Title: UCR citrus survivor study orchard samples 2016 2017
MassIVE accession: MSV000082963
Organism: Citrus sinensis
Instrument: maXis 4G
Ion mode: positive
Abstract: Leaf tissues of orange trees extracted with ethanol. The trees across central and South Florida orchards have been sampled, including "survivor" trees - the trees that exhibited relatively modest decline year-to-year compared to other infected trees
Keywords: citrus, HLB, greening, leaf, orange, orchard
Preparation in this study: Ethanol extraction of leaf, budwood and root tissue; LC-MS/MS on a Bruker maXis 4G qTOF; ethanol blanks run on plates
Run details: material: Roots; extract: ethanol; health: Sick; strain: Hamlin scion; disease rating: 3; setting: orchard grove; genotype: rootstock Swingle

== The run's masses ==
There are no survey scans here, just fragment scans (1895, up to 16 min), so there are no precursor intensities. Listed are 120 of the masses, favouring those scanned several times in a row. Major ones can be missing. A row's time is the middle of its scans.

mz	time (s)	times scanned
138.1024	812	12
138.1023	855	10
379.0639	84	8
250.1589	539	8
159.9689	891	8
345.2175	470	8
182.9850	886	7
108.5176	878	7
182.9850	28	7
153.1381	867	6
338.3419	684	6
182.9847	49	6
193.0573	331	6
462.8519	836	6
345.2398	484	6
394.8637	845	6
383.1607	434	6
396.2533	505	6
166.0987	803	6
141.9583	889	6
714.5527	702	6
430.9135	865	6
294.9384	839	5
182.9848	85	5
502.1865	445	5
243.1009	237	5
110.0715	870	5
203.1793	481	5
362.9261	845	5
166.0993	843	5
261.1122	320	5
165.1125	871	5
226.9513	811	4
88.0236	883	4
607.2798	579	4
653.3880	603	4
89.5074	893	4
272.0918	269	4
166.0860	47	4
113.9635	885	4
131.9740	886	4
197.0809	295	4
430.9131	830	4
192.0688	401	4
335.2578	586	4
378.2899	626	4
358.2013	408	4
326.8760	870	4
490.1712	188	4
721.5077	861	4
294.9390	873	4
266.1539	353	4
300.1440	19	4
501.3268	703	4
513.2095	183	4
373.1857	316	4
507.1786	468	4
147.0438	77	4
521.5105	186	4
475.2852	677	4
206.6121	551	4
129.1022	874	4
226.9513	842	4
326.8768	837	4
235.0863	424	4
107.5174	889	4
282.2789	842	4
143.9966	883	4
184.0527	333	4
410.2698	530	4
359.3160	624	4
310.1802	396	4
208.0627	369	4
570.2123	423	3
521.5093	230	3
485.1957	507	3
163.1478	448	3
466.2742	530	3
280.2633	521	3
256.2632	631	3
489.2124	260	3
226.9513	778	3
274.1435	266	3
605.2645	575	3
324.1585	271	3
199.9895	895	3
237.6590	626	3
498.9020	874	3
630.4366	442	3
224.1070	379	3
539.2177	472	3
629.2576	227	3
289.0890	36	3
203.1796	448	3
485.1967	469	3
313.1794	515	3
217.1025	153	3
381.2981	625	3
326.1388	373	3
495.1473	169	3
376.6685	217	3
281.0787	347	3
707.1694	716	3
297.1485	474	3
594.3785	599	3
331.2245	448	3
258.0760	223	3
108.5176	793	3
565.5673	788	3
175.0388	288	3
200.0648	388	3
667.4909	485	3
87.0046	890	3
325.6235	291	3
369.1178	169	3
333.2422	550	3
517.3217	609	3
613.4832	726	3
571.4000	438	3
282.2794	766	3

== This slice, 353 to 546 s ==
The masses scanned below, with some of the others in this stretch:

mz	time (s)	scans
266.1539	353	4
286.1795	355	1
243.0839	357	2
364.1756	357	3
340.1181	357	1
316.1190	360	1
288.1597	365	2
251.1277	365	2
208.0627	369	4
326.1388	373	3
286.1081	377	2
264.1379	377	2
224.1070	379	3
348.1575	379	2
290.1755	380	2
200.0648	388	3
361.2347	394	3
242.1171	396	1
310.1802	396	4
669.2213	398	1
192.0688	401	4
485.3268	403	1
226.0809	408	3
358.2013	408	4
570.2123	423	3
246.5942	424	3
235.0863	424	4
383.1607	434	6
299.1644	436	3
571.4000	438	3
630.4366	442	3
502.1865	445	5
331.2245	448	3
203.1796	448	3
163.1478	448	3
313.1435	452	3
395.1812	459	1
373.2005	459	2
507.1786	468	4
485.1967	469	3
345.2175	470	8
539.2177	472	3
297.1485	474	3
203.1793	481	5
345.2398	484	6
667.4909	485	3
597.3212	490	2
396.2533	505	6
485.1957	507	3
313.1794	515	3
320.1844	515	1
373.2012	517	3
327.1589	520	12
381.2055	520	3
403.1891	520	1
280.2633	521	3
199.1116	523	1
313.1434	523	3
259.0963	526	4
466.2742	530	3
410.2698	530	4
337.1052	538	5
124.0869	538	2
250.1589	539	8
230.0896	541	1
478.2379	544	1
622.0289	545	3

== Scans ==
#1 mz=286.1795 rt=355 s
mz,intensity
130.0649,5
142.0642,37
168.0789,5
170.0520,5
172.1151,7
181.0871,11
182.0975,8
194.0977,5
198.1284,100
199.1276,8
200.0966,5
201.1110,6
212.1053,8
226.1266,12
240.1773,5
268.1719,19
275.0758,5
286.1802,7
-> Ranked ion formulas (unconfirmed): C18H24NO2+, score 0.93. The first would be C18H23NO2 as [M+H]+. Assuming C18H24NO2+: peaks explained: 212.1053 C14H14NO+, 198.1284 C14H16N+, 182.0975 C13H12N+, 142.0642 C10H8N+, 130.0649 C9H8N+. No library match.

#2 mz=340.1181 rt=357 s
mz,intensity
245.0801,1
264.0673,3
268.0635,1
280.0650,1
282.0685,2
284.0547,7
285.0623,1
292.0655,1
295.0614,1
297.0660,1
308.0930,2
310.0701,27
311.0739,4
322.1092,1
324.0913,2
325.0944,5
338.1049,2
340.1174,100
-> Ion C19H18NO5+, likely [M+H]+ of C19H17NO5; structure open. Class: Quinolines and derivatives.
Structure candidates for C19H17NO5 [M+H]+, most likely first:
  COc1c(O)ccc2c(=O)c3c(O)cc4c(c3[nH]c12)C=CC(C)(C)O4, p=0.20
  Citracridone III, Cn1c2c(O)c(O)ccc2c(=O)c2c(O)cc3c(c21)C=CC(C)(C)O3, p=0.05
  something else, p=0.75
Fragment ions:
  340.1174: precursor
  310.0701: C17H12NO5+
  308.0930: C18H14NO4+
  295.0614: C17H11O5+
  284.0547: C15H10NO5+
  264.0673: C16H10NO3+

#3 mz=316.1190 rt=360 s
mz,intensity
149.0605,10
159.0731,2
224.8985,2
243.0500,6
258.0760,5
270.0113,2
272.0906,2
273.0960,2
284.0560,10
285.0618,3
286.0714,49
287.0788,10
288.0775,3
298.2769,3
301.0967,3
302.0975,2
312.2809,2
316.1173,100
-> Ion C17H18NO5+, likely [M+H]+ of C17H17NO5; structure open. Class: Quinolines and derivatives.
Fragment ions:
  316.1173: precursor
  286.0714: C15H12NO5+
  272.0906: C15H14NO4+
  258.0760: C14H12NO4+
  149.0605: C9H9O2+

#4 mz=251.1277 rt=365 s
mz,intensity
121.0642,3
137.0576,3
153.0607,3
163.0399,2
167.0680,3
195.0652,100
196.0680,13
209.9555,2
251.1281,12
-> Ion C14H19O4+, likely [M+H]+ of C14H18O4; structure open.
Fragment ions:
  251.1281: precursor
  195.0652: C10H11O4+

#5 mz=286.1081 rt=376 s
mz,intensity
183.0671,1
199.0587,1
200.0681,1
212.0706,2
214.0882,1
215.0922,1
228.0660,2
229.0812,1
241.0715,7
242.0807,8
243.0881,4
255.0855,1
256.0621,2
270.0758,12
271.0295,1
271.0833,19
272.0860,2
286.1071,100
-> Ion C16H16NO4+, likely [M+H]+ of C16H15NO4; structure open.
Fragment ions:
  286.1071: precursor
  270.0758: C15H12NO4+
  256.0621: C14H10NO4+
  242.0807: C14H12NO3+
  228.0660: C13H10NO3+
  212.0706: C13H10NO2+

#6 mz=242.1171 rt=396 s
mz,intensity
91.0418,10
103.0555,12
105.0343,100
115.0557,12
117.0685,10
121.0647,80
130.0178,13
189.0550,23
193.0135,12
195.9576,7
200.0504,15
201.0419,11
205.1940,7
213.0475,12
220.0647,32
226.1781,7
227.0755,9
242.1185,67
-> Ion formula C15H16NO2+; adduct and structure open.
Fragment ions:
  242.1185: precursor
  121.0647: C8H9O+
  117.0685: C9H9+
  105.0343: C7H5O+
  103.0555: C8H7+

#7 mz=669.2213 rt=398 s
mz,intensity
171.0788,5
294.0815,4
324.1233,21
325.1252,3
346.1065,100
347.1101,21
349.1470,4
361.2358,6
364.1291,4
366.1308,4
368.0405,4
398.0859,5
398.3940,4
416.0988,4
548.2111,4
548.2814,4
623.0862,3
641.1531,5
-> Ion formula C38H34N2NaO8+; adduct and structure open.
Fragment ions:
  364.1291: C23H19NNaO2+
  324.1233: C19H18NO4+

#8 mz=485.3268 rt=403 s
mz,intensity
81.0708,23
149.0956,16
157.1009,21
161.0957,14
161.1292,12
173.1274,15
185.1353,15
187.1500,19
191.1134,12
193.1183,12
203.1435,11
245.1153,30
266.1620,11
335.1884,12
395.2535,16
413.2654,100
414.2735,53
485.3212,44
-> Ion formula C30H45O5+; adduct and structure open.
Fragment ions:
  485.3212: precursor
  413.2654: C26H37O4+
  245.1153: C15H17O3+
  203.1435: C14H19O+
  161.0957: C11H13O+
  157.1009: C12H13+
  149.0956: C10H13O+
  81.0708: C6H9+

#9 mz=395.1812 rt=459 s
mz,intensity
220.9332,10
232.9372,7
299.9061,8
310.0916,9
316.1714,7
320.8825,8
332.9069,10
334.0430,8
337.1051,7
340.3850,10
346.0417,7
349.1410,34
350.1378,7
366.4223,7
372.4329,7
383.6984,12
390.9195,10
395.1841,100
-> Ion formula C22H28NaO5+; adduct and structure open. Another ion of the same compound would help confirm this.

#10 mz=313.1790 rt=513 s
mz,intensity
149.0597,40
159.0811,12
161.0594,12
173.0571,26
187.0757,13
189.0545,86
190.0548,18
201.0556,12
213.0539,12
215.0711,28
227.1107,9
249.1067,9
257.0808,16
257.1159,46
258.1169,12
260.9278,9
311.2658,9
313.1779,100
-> Ion C20H25O3+, likely [M+H]+ of C20H24O3; structure open.
Structure candidates for C20H24O3 [M+H]+, most likely first:
  C=CC(C)(C)c1cc2cc(CC=C(C)C)c(OC)cc2oc1=O, p=0.08
  C=CC(C)(C)c1cc2ccc(OC)c(CC=C(C)C)c2oc1=O, p=0.05
  something else, p=0.87
Fragment ions:
  313.1779: precursor
  257.1159: C16H17O3+
  215.0711: C13H11O3+
  213.0539: C13H9O3+
  201.0556: C12H9O3+
  189.0545: C11H9O3+
  187.0757: C12H11O2+
  161.0594: C10H9O2+
  159.0811: C11H11O+
  149.0597: C9H9O2+

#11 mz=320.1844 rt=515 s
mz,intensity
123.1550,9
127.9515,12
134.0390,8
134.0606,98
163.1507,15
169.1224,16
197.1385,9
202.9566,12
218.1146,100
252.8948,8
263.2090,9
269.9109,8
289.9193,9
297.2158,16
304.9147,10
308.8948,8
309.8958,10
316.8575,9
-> Tentative composition C18H26NO4+. A better scan would help confirm this. Some main peaks are unassigned, so the spectrum may be mixed.

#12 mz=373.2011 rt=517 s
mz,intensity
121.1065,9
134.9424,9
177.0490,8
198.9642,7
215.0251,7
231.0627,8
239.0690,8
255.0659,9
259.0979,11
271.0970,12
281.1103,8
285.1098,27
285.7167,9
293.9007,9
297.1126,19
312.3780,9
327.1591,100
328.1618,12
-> Ion formula C22H29O5+; adduct and structure open.
Fragment ions:
  327.1591: C20H23O4+
  285.1098: C17H17O4+
  271.0970: C16H15O4+
  259.0979: C15H15O4+

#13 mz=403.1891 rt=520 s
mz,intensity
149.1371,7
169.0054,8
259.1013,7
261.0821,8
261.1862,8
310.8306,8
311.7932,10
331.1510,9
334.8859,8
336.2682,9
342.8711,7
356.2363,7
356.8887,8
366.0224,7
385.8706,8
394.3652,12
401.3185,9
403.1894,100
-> Tentative composition C24H28NaO4+. Another ion of the same compound would help confirm this.

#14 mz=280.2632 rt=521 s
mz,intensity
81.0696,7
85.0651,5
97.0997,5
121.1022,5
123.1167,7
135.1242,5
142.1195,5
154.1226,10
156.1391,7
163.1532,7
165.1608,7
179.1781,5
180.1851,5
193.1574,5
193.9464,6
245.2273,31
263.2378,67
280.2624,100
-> A weak lead: FA 18:2 amide, C18H33NO, [M+H]+.
Fragment ions:
  280.2624: precursor
  263.2378: C18H31O+
  245.2273: C18H29+
  193.1574: C13H21O+
  179.1781: C13H23+
  156.1391: C9H18NO+
  154.1226: C9H16NO+
  123.1167: C9H15+
  121.1022: C9H13+
  97.0997: C7H13+
  85.0651: C5H9O+
  81.0696: C6H9+

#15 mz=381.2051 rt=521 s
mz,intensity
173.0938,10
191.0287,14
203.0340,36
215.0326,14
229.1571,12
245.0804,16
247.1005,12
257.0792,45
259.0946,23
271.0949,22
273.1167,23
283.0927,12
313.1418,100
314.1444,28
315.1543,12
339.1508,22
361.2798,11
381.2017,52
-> Ion C24H29O4+, likely [M+H]+ of C24H28O4; structure open. Class: Coumarins and derivatives. A better scan would help confirm this.
Structure candidates for C24H28O4 [M+H]+, most likely first:
  Ponfolin, C=CC(C)(C)Oc1c2c(c(C(C)(C)C=C)c3oc(=O)ccc13)OC(C)(C)C=C2, p=0.39
  Clausarin, C=CC(C)(C)c1cc2c(O)c3c(c(C(C)(C)C=C)c2oc1=O)OC(C)(C)C=C3, p=0.05
  something else, p=0.56
Fragment ions:
  381.2017: precursor
  313.1418: C19H21O4+
  271.0949: C16H15O4+
  259.0946: C15H15O4+
  257.0792: C15H13O4+
  245.0804: C14H13O4+
  229.1571: C16H21O+
  215.0326: C12H7O4+
  203.0340: C11H7O4+

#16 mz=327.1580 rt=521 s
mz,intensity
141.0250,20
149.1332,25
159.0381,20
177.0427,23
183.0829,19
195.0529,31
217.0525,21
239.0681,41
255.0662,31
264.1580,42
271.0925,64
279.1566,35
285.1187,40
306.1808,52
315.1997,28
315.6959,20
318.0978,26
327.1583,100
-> Tentative composition C20H23O4+. A better scan would help confirm this. Some main peaks are unassigned, so the spectrum may be mixed.

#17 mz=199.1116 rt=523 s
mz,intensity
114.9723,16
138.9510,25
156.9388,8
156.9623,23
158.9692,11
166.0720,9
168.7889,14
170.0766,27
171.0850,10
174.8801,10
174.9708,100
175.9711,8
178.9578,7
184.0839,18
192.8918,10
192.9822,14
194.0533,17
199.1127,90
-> Ion formula C14H15O+; adduct and structure open. A better scan would help confirm this. Some main peaks are unassigned, so the spectrum may be mixed.

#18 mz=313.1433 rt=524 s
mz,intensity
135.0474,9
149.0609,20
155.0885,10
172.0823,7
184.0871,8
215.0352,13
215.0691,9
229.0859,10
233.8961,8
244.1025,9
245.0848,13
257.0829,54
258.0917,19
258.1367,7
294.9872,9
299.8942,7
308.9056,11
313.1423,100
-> Ion C19H21O4+, likely [M+H]+ of C19H20O4; structure open.

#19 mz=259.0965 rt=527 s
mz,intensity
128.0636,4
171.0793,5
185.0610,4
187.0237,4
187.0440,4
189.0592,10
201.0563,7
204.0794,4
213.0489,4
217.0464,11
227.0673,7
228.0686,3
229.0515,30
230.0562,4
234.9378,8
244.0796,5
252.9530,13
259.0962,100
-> Ion formula C15H15O4+; adduct and structure open.

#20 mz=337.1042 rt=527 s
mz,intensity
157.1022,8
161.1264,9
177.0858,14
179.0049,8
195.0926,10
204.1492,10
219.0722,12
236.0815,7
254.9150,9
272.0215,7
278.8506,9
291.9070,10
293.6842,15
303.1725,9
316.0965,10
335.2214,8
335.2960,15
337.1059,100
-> Tentative composition C18H18NaO5+. A better scan would help confirm this.

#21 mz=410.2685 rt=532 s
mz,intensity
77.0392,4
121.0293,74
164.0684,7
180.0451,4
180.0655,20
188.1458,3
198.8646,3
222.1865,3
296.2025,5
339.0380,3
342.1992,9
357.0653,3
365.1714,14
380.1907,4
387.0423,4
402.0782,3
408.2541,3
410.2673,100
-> Tentative composition C26H36NO3+. A better scan would help confirm this.
Fragment ions:
  410.2673: precursor
  296.2025: C20H26NO+
  222.1865: C14H24NO+
  180.0655: C9H10NO3+
  121.0293: C7H5O2+
  77.0392: C6H5+

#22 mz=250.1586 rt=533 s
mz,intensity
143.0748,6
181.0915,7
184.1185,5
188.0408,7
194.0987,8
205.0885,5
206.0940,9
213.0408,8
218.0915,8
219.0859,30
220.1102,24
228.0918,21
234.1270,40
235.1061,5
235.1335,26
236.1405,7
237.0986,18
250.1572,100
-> Ion formula C18H20N+; adduct and structure open. A better scan would help confirm this.

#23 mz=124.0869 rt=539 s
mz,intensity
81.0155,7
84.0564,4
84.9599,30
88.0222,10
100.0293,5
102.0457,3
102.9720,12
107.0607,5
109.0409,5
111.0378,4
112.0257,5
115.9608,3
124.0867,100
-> Tentative composition C6H10N3+.

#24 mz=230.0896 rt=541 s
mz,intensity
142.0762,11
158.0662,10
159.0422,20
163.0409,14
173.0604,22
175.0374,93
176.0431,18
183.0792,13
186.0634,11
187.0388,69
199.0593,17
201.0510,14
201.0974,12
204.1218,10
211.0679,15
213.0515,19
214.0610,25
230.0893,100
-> Ion C14H13O3+, likely [M+H]+ of C14H12O3; structure open. The selected precursor is its M+1 isotope peak.

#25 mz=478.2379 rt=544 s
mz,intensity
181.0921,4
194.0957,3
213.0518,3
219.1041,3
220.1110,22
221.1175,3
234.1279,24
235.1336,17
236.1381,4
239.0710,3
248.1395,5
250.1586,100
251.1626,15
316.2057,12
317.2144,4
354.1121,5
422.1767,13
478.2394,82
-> Reads as siloxane background ion. A better scan would help confirm this.

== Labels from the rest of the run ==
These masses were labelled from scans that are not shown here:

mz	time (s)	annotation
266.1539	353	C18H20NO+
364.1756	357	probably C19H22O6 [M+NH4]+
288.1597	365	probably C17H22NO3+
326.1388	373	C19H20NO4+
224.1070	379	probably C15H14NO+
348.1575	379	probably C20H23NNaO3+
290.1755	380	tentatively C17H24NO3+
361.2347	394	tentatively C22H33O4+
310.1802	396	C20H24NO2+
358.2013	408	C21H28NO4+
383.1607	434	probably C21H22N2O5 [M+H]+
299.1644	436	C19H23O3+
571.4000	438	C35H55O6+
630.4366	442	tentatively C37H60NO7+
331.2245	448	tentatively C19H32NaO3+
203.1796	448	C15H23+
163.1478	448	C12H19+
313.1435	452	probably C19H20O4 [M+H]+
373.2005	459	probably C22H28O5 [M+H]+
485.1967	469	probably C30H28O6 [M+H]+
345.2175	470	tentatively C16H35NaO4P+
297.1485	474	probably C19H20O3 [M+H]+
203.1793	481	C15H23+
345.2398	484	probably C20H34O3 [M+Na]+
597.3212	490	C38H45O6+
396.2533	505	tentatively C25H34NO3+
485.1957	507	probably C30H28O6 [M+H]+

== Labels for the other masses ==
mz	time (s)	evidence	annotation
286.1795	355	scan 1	unassigned
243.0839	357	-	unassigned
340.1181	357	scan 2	probably C19H17NO5 [M+H]+
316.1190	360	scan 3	probably C17H17NO5 [M+H]+
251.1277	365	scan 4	probably C14H18O4 [M+H]+
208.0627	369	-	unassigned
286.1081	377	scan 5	probably C16H15NO4 [M+H]+
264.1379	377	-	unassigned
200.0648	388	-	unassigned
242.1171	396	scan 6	C15H16NO2+
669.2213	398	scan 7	C38H34N2NaO8+
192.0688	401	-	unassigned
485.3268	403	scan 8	C30H45O5+
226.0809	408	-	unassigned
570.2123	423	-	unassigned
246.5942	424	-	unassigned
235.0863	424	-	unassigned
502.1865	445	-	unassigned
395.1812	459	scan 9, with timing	probably [M+Na]+ of the molecule that gives 373.2005 (C22H28O5)
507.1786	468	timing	probably [M+Na]+ of the molecule that gives 485.1967 (C30H28O6)
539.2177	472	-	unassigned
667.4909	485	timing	probably [2M+Na]+ of the molecule that gives 345.2398 (C20H34O3)
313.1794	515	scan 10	probably C20H24O3 [M+H]+
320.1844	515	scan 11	tentatively C18H26NO4+ (the spectrum may be mixed)
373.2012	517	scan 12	C22H29O5+
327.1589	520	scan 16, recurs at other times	tentatively C20H23O4+ (the spectrum may be mixed) (perhaps background, or a peak's tail)
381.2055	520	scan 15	probably C24H28O4 [M+H]+
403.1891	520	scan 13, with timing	probably [M+Na]+ of the molecule that gives 381.2055 (C24H28O4)
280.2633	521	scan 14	tentatively FA 18:2 amide, C18H33NO [M+H]+
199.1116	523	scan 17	probably C14H15O+ (the spectrum may be mixed)
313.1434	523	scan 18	probably C19H20O4 [M+H]+
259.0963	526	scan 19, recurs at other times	probably C15H15O4+ (perhaps background, or a peak's tail)
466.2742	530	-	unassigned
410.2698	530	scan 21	tentatively C26H36NO3+
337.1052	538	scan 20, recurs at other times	tentatively C18H18NaO5+ (perhaps background, or a peak's tail)
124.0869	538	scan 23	tentatively C6H10N3+
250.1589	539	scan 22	probably C18H20N+
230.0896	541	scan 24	perhaps an isotope peak of C14H13O3+
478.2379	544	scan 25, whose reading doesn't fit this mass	unassigned
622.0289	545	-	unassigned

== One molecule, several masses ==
- At 459 s, 2 masses probably come from one molecule, C22H28O5: 373.2005 [M+H]+ and 395.1812 [M+Na]+.
- At 469 s, 2 masses probably come from one molecule, C30H28O6: 485.1967 [M+H]+ and 507.1786 [M+Na]+.
- At 484 s, 2 masses probably come from one molecule, C20H34O3: 345.2398 [M+Na]+ and 667.4909 [2M+Na]+.
- At 520 s, 2 masses probably come from one molecule, C24H28O4: 381.2055 [M+H]+ and 403.1891 [M+Na]+.